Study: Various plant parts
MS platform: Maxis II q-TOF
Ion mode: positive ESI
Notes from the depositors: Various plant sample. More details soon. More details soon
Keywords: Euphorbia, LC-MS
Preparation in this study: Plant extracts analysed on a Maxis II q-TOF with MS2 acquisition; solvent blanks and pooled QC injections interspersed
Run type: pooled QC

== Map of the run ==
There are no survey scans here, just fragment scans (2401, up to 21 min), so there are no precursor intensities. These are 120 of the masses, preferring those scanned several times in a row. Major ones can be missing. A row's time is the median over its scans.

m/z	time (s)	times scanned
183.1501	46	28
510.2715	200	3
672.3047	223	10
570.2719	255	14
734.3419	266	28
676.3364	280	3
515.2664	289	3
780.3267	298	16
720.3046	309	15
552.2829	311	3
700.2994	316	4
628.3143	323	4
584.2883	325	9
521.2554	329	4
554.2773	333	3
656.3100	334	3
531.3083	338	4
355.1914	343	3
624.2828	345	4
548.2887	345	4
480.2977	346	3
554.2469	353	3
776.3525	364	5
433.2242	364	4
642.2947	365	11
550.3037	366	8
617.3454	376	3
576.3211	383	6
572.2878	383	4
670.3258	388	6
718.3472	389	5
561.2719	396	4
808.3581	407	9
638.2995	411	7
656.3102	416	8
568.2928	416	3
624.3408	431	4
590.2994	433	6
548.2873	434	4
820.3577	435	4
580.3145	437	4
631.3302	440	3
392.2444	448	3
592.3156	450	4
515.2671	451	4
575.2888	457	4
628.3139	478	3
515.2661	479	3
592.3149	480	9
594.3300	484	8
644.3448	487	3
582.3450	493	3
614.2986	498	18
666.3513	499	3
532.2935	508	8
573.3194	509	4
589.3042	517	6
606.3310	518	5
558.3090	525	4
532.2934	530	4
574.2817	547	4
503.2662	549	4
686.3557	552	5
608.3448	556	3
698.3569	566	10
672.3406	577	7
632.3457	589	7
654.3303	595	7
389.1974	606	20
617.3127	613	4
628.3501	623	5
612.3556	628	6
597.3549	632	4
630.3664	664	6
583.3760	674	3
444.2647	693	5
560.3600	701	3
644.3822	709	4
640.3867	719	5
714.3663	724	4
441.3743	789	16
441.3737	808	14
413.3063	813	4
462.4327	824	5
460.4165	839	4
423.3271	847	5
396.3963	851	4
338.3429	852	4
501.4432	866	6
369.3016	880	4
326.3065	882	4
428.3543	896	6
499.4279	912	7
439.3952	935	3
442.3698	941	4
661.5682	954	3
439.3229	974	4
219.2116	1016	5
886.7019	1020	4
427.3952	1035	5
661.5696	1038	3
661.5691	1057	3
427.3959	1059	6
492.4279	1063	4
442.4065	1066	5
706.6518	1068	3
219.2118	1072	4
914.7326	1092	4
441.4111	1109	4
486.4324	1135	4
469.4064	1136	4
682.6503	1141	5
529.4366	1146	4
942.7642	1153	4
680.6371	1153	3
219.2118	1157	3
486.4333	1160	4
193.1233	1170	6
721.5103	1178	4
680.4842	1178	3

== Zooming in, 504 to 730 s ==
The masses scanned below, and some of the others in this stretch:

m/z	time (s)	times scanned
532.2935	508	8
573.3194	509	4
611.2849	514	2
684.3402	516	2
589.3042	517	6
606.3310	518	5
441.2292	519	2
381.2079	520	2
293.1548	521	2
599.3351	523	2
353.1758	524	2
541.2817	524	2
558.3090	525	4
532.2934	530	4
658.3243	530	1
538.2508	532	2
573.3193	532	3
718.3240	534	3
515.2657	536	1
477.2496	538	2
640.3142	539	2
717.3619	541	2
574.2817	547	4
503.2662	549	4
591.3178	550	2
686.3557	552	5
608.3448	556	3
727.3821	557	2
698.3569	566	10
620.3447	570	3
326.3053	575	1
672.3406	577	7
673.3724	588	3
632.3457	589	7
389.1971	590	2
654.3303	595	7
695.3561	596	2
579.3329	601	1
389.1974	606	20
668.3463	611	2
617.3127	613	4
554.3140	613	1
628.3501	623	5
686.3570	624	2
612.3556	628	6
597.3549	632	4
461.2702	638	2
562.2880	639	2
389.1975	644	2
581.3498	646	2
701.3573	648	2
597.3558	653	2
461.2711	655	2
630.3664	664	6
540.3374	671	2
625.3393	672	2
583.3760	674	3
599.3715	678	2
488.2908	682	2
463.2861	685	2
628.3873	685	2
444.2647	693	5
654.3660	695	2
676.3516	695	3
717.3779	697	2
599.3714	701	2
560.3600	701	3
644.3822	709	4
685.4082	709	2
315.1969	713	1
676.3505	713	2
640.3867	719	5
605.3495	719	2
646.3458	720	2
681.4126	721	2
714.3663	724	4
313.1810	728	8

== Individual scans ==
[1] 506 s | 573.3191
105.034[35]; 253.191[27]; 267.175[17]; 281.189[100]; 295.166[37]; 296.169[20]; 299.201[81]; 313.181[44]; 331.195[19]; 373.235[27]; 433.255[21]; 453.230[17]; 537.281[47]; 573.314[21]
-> Ion formula probably C31H45N2O8+. This ion alone may not settle the call. Estimated probability 0.89.
Fragment ions:
  105.034 = C7H5O+
  253.191 = C14H25N2O2+
  267.175 = C19H23O+
  281.189 = C20H25O+
  296.169 = C12H26NO7+
  299.201 = C20H27O2+
  313.181 = C20H25O3+
  453.230 = C27H33O6+
  573.314 = C31H45N2O8+ (precursor)

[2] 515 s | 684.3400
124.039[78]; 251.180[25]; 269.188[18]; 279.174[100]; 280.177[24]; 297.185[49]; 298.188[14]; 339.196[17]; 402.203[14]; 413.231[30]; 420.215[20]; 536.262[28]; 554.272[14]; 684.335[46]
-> Ion C37H50NO11+, likely [M+H]+ of C37H49NO11; structure open. Estimated probability 0.85.
Fragment ions:
  124.039 = C6H6NO2+
  251.180 = C19H23+
  269.188 = C19H25O+
  279.174 = C20H23O+
  297.185 = C20H25O2+
  339.196 = C22H27O3+
  413.231 = C25H33O5+
  420.215 = C26H30NO4+
  536.262 = C31H38NO7+
  554.272 = C31H40NO8+
  684.335 = C37H50NO11+ (precursor)

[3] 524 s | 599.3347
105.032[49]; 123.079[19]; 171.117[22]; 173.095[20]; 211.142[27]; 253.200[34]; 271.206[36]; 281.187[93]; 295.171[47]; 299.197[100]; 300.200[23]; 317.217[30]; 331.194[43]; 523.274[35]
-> Ion formula probably C33H47N2O8+. This ion alone may not settle the call. Estimated probability 0.87.
Fragment ions:
  105.032 = C7H5O+
  123.079 = C8H11O+
  171.117 = C13H15+
  173.095 = C12H13O+
  211.142 = C11H19N2O2+
  271.206 = C19H27O+

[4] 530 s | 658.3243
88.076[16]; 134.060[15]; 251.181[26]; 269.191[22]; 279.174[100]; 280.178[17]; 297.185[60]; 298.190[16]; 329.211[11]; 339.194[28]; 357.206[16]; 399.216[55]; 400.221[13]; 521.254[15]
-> Ion formula probably C35H48NO11+. Estimated probability 0.56.
Fragment ions:
  251.181 = C19H23+
  269.191 = C19H25O+
  279.174 = C20H23O+
  297.185 = C20H25O2+
  329.211 = C21H29O3+
  339.194 = C22H27O3+
  357.206 = C22H29O4+
  399.216 = C24H31O5+
  521.254 = C31H37O7+

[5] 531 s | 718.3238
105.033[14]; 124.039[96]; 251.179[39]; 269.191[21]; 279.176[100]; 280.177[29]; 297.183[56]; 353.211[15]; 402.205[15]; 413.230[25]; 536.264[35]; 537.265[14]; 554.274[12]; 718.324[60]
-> Ion C40H48NO11+, likely [M+H]+ of C40H47NO11; structure open. Estimated probability 0.85.
Fragment ions:
  105.033 = C7H5O+
  124.039 = C6H6NO2+
  251.179 = C19H23+
  269.191 = C19H25O+
  279.176 = C20H23O+
  297.183 = C20H25O2+
  353.211 = C23H29O3+
  402.205 = C26H28NO3+
  718.324 = C40H48NO11+ (precursor)

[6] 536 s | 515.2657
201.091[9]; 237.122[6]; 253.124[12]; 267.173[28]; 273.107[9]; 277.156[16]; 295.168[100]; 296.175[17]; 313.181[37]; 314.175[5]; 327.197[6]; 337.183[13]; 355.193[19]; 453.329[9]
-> Ion C29H39O8+, likely [M+H]+ of C29H38O8; structure open. Estimated probability 0.76.
Fragment ions:
  201.091 = C13H13O2+
  253.124 = C17H17O2+
  267.173 = C19H23O+
  277.156 = C20H21O+
  295.168 = C20H23O2+
  313.181 = C20H25O3+
  337.183 = C15H29O8+
  355.193 = C22H27O4+

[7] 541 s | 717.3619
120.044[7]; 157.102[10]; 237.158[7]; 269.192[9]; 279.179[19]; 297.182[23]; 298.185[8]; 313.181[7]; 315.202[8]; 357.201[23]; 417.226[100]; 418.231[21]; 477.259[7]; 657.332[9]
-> Ranked ion formulas (unconfirmed): C30H57N2O17+, score 0.10.

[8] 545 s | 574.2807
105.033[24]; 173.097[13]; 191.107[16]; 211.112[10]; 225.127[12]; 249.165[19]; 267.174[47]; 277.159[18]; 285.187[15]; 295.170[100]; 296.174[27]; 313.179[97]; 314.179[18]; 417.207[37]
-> Tentatively Ingenol 3,20-dibenzoate, CC1=CC23C(=O)C(C=C(COC(=O)c4ccccc4)C(O)C2(O)C1OC(=O)c1ccccc1)C1C(CC3C)C1(C)C or a related isomer (C34H36O7, [M+NH4]+). Estimated probability 0.50. Likely class: Prenol lipids.
Candidates for C34H36O7 [M+NH4]+, with the chance of each:
  Ingenol 3,20-dibenzoate, CC1=CC23C(=O)C(C=C(COC(=O)c4ccccc4)C(O)C2(O)C1OC(=O)c1ccccc1)C1C(CC3C)C1(C)C, p=0.11
  not listed, p=0.89
Fragment ions:
  105.033 = C7H5O+
  173.097 = C12H13O+
  191.107 = C12H15O2+
  211.112 = C15H15O+
  225.127 = C16H17O+
  249.165 = C19H21+
  267.174 = C19H23O+
  277.159 = C20H21O+
  285.187 = C19H25O2+
  295.170 = C20H23O2+
  313.179 = C20H25O3+
  417.207 = C27H29O4+

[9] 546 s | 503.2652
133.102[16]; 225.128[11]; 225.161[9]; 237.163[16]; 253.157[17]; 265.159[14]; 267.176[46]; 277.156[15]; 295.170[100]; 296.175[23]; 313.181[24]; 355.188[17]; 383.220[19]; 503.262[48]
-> Ion formula C28H39O8+; adduct and structure open. Estimated probability 0.95. Likely class: Prenol lipids. A better scan would help confirm this.
Fragment ions:
  133.102 = C10H13+
  225.128 = C16H17O+
  225.161 = C17H21+
  237.163 = C18H21+
  253.157 = C18H21O+
  265.159 = C19H21O+
  267.176 = C19H23O+
  277.156 = C20H21O+
  295.170 = C20H23O2+
  313.181 = C20H25O3+
  355.188 = C22H27O4+
  383.220 = C24H31O4+
  503.262 = C28H39O8+ (precursor)

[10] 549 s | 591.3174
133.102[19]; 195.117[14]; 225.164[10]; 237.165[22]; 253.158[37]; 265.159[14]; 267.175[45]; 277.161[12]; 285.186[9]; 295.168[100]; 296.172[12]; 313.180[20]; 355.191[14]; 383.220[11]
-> Ion C32H47O10+, likely [M+H]+ of C32H46O10; structure open. Estimated probability 0.88.
Fragment ions:
  133.102 = C10H13+
  195.117 = C15H15+
  225.164 = C17H21+
  237.165 = C18H21+
  253.158 = C18H21O+
  265.159 = C19H21O+
  267.175 = C19H23O+
  285.186 = C19H25O2+
  295.168 = C20H23O2+
  313.180 = C20H25O3+
  355.191 = C22H27O4+
  383.220 = C24H31O4+

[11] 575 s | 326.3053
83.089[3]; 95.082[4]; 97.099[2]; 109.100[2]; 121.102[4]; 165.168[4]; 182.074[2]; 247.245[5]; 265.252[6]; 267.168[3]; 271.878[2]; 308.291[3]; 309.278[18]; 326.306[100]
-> Ion C20H40NO2+, likely [M+H]+ of C20H39NO2; structure open. Estimated probability 0.74.
Fragment ions:
  109.100 = C8H13+
  121.102 = C9H13+
  265.252 = C18H33O+ (loss of C2H7NO)
  308.291 = C20H38NO+ (loss of H2O)
  309.278 = C20H37O2+ (loss of NH3)
  326.306 = C20H40NO2+ (precursor)

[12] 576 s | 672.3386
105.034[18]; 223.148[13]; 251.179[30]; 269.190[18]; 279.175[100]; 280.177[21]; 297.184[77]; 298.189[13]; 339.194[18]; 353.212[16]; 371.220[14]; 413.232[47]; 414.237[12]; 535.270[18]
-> Ion C36H50NO11+, likely [M+NH4]+ of C36H46O11; structure open. Estimated probability 0.86.
Candidates for C36H46O11 [M+NH4]+, with the chance of each:
  Euphorbiaproliferin I, CCC(=O)OC1C(C)CC2(OC(C)=O)C1C(OC(C)=O)C13COC(C)(C2OC(=O)c2ccccc2)C1C1C(CC3OC(C)=O)C1(C)C, p=0.12
  not listed, p=0.88
Fragment ions:
  105.034 = C7H5O+
  223.148 = C17H19+
  251.179 = C19H23+
  269.190 = C19H25O+
  279.175 = C20H23O+
  297.184 = C20H25O2+
  339.194 = C22H27O3+
  371.220 = C23H31O4+
  535.270 = C32H39O7+

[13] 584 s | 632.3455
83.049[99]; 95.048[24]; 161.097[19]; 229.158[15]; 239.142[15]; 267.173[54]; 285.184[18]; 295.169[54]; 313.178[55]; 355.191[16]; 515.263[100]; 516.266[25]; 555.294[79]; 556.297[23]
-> Tentatively CC=C(C)C(=O)OC1C(C)C(=O)C23CC(C)C(OC(C)=O)C2(C=C(C)C(OC(C)=O)C(OC(=O)C(C)=CC)C2C1C2(C)C)O3 or a related isomer (C34H46O10, [M+NH4]+). Estimated probability 0.50. Likely class: Prenol lipids.
Fragment ions:
  83.049 = C5H7O+
  95.048 = C6H7O+
  161.097 = C11H13O+
  229.158 = C16H21O+
  239.142 = C17H19O+
  267.173 = C19H23O+
  285.184 = C19H25O2+
  295.169 = C20H23O2+
  313.178 = C20H25O3+
  355.191 = C22H27O4+
  515.263 = C29H39O8+
  555.294 = C32H43O8+ (loss of C2H7NO2)

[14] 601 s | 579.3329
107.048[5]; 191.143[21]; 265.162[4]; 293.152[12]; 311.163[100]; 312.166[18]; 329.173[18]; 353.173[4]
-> Ion formula probably C35H47O7+. Estimated probability 0.86.
Fragment ions:
  107.048 = C7H7O+
  191.143 = C13H19O+
  265.162 = C12H25O6+
  293.152 = C20H21O2+
  311.163 = C20H23O3+
  329.173 = C20H25O4+
  353.173 = C22H25O4+

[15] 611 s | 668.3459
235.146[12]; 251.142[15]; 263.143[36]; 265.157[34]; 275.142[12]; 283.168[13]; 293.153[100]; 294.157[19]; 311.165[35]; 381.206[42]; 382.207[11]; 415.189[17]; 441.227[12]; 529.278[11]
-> Ion C37H50NO10+, likely [M+NH4]+ of C37H46O10; structure open. Estimated probability 0.87. Likely class: Prenol lipids.
Fragment ions:
  235.146 = C18H19+
  251.142 = C18H19O+
  263.143 = C19H19O+
  265.157 = C19H21O+
  275.142 = C20H19O+
  283.168 = C19H23O2+
  293.153 = C20H21O2+
  311.165 = C20H23O3+
  381.206 = C24H29O4+
  415.189 = C27H27O4+
  441.227 = C26H33O6+
  529.278 = C30H41O8+

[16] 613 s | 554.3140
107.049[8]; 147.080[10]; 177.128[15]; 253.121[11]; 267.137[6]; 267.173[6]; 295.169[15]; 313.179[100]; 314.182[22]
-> Ion C32H44NO7+, likely [M+NH4]+ of C32H40O7; structure open. Estimated probability 0.76.
Fragment ions:
  107.049 = C7H7O+
  147.080 = C10H11O+
  177.128 = C12H17O+
  253.121 = C17H17O2+
  267.137 = C18H19O2+
  267.173 = C19H23O+
  295.169 = C20H23O2+
  313.179 = C20H25O3+

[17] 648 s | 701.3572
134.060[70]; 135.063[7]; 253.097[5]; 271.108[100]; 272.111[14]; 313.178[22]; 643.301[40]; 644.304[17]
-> Ranked ion formulas (unconfirmed): C42H48F3N2O4+, score 0.84. Top candidate: [M+H]+ of C42H47F3N2O4.

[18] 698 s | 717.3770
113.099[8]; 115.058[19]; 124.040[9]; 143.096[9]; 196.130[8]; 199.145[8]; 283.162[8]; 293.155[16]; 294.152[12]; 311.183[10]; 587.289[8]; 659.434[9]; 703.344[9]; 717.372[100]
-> Ion formula C41H53N2O9+; adduct and structure open. This ion alone may not settle the call. Estimated probability 0.91.
Fragment ions:
  124.040 = C6H6NO2+
  199.145 = C10H19N2O2+
  293.155 = C20H21O2+
  294.152 = C12H24NO7+

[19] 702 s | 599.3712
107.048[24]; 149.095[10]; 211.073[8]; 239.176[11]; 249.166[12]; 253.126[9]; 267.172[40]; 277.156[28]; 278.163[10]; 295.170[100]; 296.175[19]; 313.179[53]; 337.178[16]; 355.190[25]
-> Ranked ion formulas (unconfirmed): C32H56O8P+, score 0.15.

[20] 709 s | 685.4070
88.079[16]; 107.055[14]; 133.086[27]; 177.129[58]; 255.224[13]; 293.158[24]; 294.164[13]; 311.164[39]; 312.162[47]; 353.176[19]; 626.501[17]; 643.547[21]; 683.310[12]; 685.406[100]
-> Ion formula C38H57N2O9+; adduct and structure open. This ion alone may not settle the call. Estimated probability 0.97.
Fragment ions:
  293.158 = C13H25O7+
  311.164 = C20H23O3+
  685.406 = C38H57N2O9+ (precursor)

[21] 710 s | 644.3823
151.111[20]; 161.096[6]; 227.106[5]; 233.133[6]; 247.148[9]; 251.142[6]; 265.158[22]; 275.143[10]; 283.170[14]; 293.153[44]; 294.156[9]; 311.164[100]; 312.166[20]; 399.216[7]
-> Ion C36H54NO9+, likely [M+NH4]+ of C36H50O9; structure open. Estimated probability 0.99. Likely class: Prenol lipids.
Fragment ions:
  151.111 = C10H15O+
  161.096 = C11H13O+
  227.106 = C15H15O2+
  233.133 = C18H17+
  247.148 = C19H19+
  251.142 = C18H19O+
  265.158 = C19H21O+
  275.143 = C20H19O+
  283.170 = C19H23O2+
  293.153 = C20H21O2+
  311.164 = C20H23O3+
  399.216 = C24H31O5+

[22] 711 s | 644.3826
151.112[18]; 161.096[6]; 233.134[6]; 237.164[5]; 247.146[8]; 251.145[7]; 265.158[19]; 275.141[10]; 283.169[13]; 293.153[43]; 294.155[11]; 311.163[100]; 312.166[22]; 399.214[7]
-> Ion C36H54NO9+, likely [M+NH4]+ of C36H50O9; structure open. Estimated probability 0.99. Likely class: Prenol lipids.
Fragment ions:
  151.112 = C10H15O+
  161.096 = C11H13O+
  233.134 = C18H17+
  237.164 = C18H21+
  247.146 = C19H19+
  251.145 = C18H19O+
  265.158 = C19H21O+
  275.141 = C20H19O+
  283.169 = C19H23O2+
  293.153 = C20H21O2+
  311.163 = C20H23O3+
  399.214 = C24H31O5+

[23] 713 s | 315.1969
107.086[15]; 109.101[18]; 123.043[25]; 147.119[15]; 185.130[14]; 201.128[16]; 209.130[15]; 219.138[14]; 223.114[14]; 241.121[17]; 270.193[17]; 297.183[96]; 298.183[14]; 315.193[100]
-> Ion formula C20H27O3+; adduct and structure open. Estimated probability 0.90.
Candidates for C20H26O3 [M+H]+, with the chance of each:
  4-Oxoretinoic acid, CC(C=CC1=C(C)C(=O)CCC1(C)C)=CC=CC(C)=CC(=O)O, p=0.12
  not listed, p=0.88
Fragment ions:
  107.086 = C8H11+
  109.101 = C8H13+
  123.043 = C7H7O2+
  185.130 = C14H17+
  201.128 = C14H17O+
  209.130 = C16H17+
  219.138 = C14H19O2+ (loss of C6H8O)
  241.121 = C16H17O2+ (loss of C4H10O)
  297.183 = C20H25O2+ (loss of H2O)
  315.193 = C20H27O3+ (precursor)

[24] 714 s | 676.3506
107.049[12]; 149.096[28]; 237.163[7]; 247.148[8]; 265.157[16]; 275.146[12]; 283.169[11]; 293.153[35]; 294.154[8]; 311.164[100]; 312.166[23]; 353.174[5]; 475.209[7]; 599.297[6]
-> Ion C39H50NO9+, likely [M+NH4]+ of C39H46O9; structure open. Estimated probability 0.98. Likely class: Prenol lipids.
Fragment ions:
  107.049 = C7H7O+
  149.096 = C10H13O+
  237.163 = C18H21+
  247.148 = C19H19+
  265.157 = C19H21O+
  275.146 = C13H23O6+
  283.169 = C19H23O2+
  293.153 = C20H21O2+
  311.164 = C20H23O3+
  353.174 = C22H25O4+
  475.209 = C29H31O6+
  599.297 = C37H43O7+ (loss of C2H7NO2)

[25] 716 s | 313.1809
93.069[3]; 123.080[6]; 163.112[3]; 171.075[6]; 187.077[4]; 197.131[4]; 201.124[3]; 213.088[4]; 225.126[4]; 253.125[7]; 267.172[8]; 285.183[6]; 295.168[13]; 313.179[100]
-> Ion formula C20H25O3+; adduct and structure open. Estimated probability 0.93.
Fragment ions:
  93.069 = C7H9+
  123.080 = C8H11O+
  163.112 = C11H15O+
  187.077 = C12H11O2+
  197.131 = C15H17+
  213.088 = C14H13O2+
  225.126 = C16H17O+ (loss of C4H8O2)
  267.172 = C19H23O+ (loss of CH2O2)
  285.183 = C19H25O2+ (loss of CO)
  295.168 = C20H23O2+ (loss of H2O)
  313.179 = C20H25O3+ (precursor)

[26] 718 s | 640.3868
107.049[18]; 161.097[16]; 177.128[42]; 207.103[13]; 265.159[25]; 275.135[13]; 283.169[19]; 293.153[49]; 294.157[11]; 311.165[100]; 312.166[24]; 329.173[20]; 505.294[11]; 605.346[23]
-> Ion C37H54NO8+, likely [M+NH4]+ of C37H50O8; structure open. Estimated probability 0.99. Likely class: Prenol lipids.
Fragment ions:
  107.049 = C7H7O+
  161.097 = C11H13O+
  177.128 = C12H17O+
  265.159 = C19H21O+
  283.169 = C19H23O2+
  293.153 = C20H21O2+
  311.165 = C20H23O3+
  329.173 = C20H25O4+
  505.294 = C32H41O5+
  605.346 = C37H49O7+ (loss of H2O + NH3)

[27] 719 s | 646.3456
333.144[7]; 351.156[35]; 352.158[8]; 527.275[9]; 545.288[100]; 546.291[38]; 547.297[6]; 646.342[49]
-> Ranked ion formulas (unconfirmed): C31H52NO13+, score 0.08.

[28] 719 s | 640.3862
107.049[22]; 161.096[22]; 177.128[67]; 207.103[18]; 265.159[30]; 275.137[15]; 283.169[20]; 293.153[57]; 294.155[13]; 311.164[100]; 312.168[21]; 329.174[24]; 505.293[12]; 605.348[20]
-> Ion C37H54NO8+, likely [M+NH4]+ of C37H50O8; structure open. Estimated probability 0.99.
Fragment ions:
  107.049 = C7H7O+
  161.096 = C11H13O+
  177.128 = C12H17O+
  207.103 = C12H15O3+
  265.159 = C19H21O+
  283.169 = C19H23O2+
  293.153 = C20H21O2+
  311.164 = C20H23O3+
  329.174 = C20H25O4+
  505.293 = C32H41O5+
  605.348 = C37H49O7+ (loss of H2O + NH3)

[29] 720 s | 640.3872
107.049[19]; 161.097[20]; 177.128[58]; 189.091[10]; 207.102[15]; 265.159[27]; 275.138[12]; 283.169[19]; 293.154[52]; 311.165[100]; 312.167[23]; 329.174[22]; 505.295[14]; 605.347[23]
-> Ion C37H54NO8+, likely [M+NH4]+ of C37H50O8; structure open. Estimated probability 0.99. Likely class: Prenol lipids.
Fragment ions:
  107.049 = C7H7O+
  161.097 = C11H13O+
  177.128 = C12H17O+
  189.091 = C12H13O2+
  207.102 = C12H15O3+
  265.159 = C19H21O+
  283.169 = C19H23O2+
  293.154 = C20H21O2+
  311.165 = C20H23O3+
  329.174 = C20H25O4+
  505.295 = C32H41O5+
  605.347 = C37H49O7+ (loss of H2O + NH3)

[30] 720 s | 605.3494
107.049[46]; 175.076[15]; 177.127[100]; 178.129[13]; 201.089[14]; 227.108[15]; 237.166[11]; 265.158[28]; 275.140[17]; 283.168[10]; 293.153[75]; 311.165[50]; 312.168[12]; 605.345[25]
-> Elutes with scan 26, and together they fit one molecule, C37H50O8, as [M+NH4]+ there and [M+H-H2O]+ here. So this ion is probably C37H49O7+.
Fragment ions:
  107.049 = C7H7O+
  175.076 = C11H11O2+
  177.127 = C12H17O+
  201.089 = C13H13O2+
  227.108 = C15H15O2+
  265.158 = C19H21O+
  275.140 = C20H19O+
  283.168 = C19H23O2+
  293.153 = C20H21O2+
  311.165 = C20H23O3+
  605.345 = C37H49O7+ (precursor)

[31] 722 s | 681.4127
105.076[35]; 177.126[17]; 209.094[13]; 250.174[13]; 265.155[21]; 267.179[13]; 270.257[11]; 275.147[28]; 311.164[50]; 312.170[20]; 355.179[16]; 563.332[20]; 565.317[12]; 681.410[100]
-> Ion formula C39H57N2O8+; adduct and structure open. This ion alone may not settle the call. Estimated probability 0.93.
Fragment ions:
  177.126 = C12H17O+
  267.179 = C12H27O6+
  275.147 = C13H23O6+
  311.164 = C20H23O3+
  355.179 = C24H23N2O+
  565.317 = C34H45O7+
  681.410 = C39H57N2O8+ (precursor)

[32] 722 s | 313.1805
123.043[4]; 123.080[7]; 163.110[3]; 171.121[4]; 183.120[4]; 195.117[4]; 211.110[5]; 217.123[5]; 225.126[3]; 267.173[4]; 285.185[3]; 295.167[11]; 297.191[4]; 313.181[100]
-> Ion formula C20H25O3+; adduct and structure open. Estimated probability 0.94.
Fragment ions:
  123.043 = C7H7O2+
  123.080 = C8H11O+
  163.110 = C11H15O+
  195.117 = C15H15+
  211.110 = C15H15O+
  217.123 = C14H17O2+ (loss of C6H8O)
  225.126 = C16H17O+ (loss of C4H8O2)
  267.173 = C19H23O+ (loss of CH2O2)
  285.185 = C19H25O2+ (loss of CO)
  295.167 = C20H23O2+ (loss of H2O)
  313.181 = C20H25O3+ (precursor)

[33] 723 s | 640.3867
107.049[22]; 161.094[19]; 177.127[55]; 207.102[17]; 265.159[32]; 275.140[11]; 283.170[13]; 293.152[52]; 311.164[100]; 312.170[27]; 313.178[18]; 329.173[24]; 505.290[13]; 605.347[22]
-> Ion C37H54NO8+, likely [M+NH4]+ of C37H50O8; structure open. Estimated probability 0.98. Likely class: Prenol lipids.
Fragment ions:
  107.049 = C7H7O+
  161.094 = C11H13O+
  177.127 = C12H17O+
  207.102 = C12H15O3+
  265.159 = C19H21O+
  275.140 = C20H19O+
  283.170 = C19H23O2+
  293.152 = C20H21O2+
  311.164 = C20H23O3+
  313.178 = C20H25O3+
  329.173 = C20H25O4+
  505.290 = C32H41O5+
  605.347 = C37H49O7+ (loss of H2O + NH3)

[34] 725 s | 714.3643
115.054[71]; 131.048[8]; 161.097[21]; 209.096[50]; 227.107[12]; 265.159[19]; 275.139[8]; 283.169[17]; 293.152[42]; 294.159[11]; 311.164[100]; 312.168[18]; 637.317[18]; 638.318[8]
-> Ion C42H52NO9+, likely [M+NH4]+ of C42H48O9; structure open. Estimated probability 0.84.
Fragment ions:
  115.054 = C9H7+
  131.048 = C9H7O+
  161.097 = C11H13O+
  209.096 = C15H13O+
  227.107 = C15H15O2+
  265.159 = C19H21O+
  283.169 = C19H23O2+
  293.152 = C20H21O2+
  311.164 = C20H23O3+
  637.317 = C40H45O7+ (loss of C2H7NO2)

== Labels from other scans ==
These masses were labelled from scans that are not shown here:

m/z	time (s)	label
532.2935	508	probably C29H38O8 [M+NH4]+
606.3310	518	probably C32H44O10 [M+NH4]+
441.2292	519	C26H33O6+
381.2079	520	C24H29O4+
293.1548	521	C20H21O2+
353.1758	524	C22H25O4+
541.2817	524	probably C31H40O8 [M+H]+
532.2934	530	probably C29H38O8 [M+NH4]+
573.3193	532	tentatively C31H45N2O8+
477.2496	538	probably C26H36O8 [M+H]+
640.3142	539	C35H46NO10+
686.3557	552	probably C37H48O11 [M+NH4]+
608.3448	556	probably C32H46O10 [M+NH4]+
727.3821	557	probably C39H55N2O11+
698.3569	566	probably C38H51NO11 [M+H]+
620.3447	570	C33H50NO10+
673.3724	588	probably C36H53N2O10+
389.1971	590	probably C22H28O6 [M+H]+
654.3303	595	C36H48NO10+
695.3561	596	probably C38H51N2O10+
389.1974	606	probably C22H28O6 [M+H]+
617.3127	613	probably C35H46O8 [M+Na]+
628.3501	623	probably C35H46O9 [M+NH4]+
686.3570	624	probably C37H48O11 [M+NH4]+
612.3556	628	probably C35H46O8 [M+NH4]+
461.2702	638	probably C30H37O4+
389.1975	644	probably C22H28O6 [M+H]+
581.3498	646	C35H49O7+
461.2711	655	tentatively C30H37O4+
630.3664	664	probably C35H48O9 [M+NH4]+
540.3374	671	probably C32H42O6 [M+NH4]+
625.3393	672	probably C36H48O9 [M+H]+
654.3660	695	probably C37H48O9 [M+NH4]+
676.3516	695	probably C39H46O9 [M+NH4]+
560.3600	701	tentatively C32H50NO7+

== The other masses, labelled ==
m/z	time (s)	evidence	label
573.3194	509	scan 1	tentatively C31H45N2O8+
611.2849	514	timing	probably [M+Na]+ of the molecule that gives 606.3310 (C32H44O10)
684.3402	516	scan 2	probably C37H49NO11 [M+H]+
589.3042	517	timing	probably [M+H]+ of the molecule that gives 606.3310 (C32H44O10)
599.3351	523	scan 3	tentatively C33H47N2O8+
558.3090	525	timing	probably [M+NH4]+ of the molecule that gives 541.2817 (C31H40O8)
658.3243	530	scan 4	tentatively C35H48NO11+
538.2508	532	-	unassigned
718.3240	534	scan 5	probably C40H47NO11 [M+H]+
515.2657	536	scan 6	probably C29H38O8 [M+H]+
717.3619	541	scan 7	unassigned
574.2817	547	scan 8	tentatively Ingenol 3,20-dibenzoate or an isomer, C34H36O7 [M+NH4]+
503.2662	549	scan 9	probably C28H39O8+
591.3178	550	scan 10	probably C32H46O10 [M+H]+
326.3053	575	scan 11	probably C20H39NO2 [M+H]+
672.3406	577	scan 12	probably C36H46O11 [M+NH4]+
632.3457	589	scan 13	tentatively CC=C(C)C(=O)OC1C(C)C(=O)C23CC(C)C(OC(C)=O)C2(C=C(C)C(OC(C)=O)C(OC(=O)C(C)=CC)C2C1C2(C)C)O3 or an isomer, C34H46O10 [M+NH4]+
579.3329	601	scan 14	tentatively C35H47O7+
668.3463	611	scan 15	probably C37H46O10 [M+NH4]+
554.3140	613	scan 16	probably C32H40O7 [M+NH4]+
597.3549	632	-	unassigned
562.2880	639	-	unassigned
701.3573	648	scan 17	unassigned
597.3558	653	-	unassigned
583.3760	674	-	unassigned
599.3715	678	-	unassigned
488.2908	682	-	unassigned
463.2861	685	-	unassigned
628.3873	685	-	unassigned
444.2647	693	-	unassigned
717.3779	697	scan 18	probably C41H53N2O9+
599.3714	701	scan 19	unassigned
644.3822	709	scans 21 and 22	probably C36H50O9 [M+NH4]+
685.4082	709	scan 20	probably C38H57N2O9+
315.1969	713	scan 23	C20H27O3+
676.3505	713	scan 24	probably C39H46O9 [M+NH4]+
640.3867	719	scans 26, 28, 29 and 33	probably C37H50O8 [M+NH4]+
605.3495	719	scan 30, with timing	probably [M+H-H2O]+ of the molecule that gives 640.3867 (C37H50O8)
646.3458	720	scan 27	unassigned
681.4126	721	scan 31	probably C39H57N2O8+
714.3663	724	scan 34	probably C42H48O9 [M+NH4]+
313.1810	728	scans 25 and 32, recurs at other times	C20H25O3+ (perhaps background, or a peak's tail)

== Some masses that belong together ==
- At 518 s, 3 masses probably come from one molecule, C32H44O10: 606.3310 [M+NH4]+, 589.3042 [M+H]+ and 611.2849 [M+Na]+.
- At 524 s, 2 masses probably come from one molecule, C31H40O8: 541.2817 [M+H]+ and 558.3090 [M+NH4]+.
- At 719 s, 2 masses probably come from one molecule, C37H50O8: 640.3867 [M+NH4]+ and 605.3495 [M+H-H2O]+.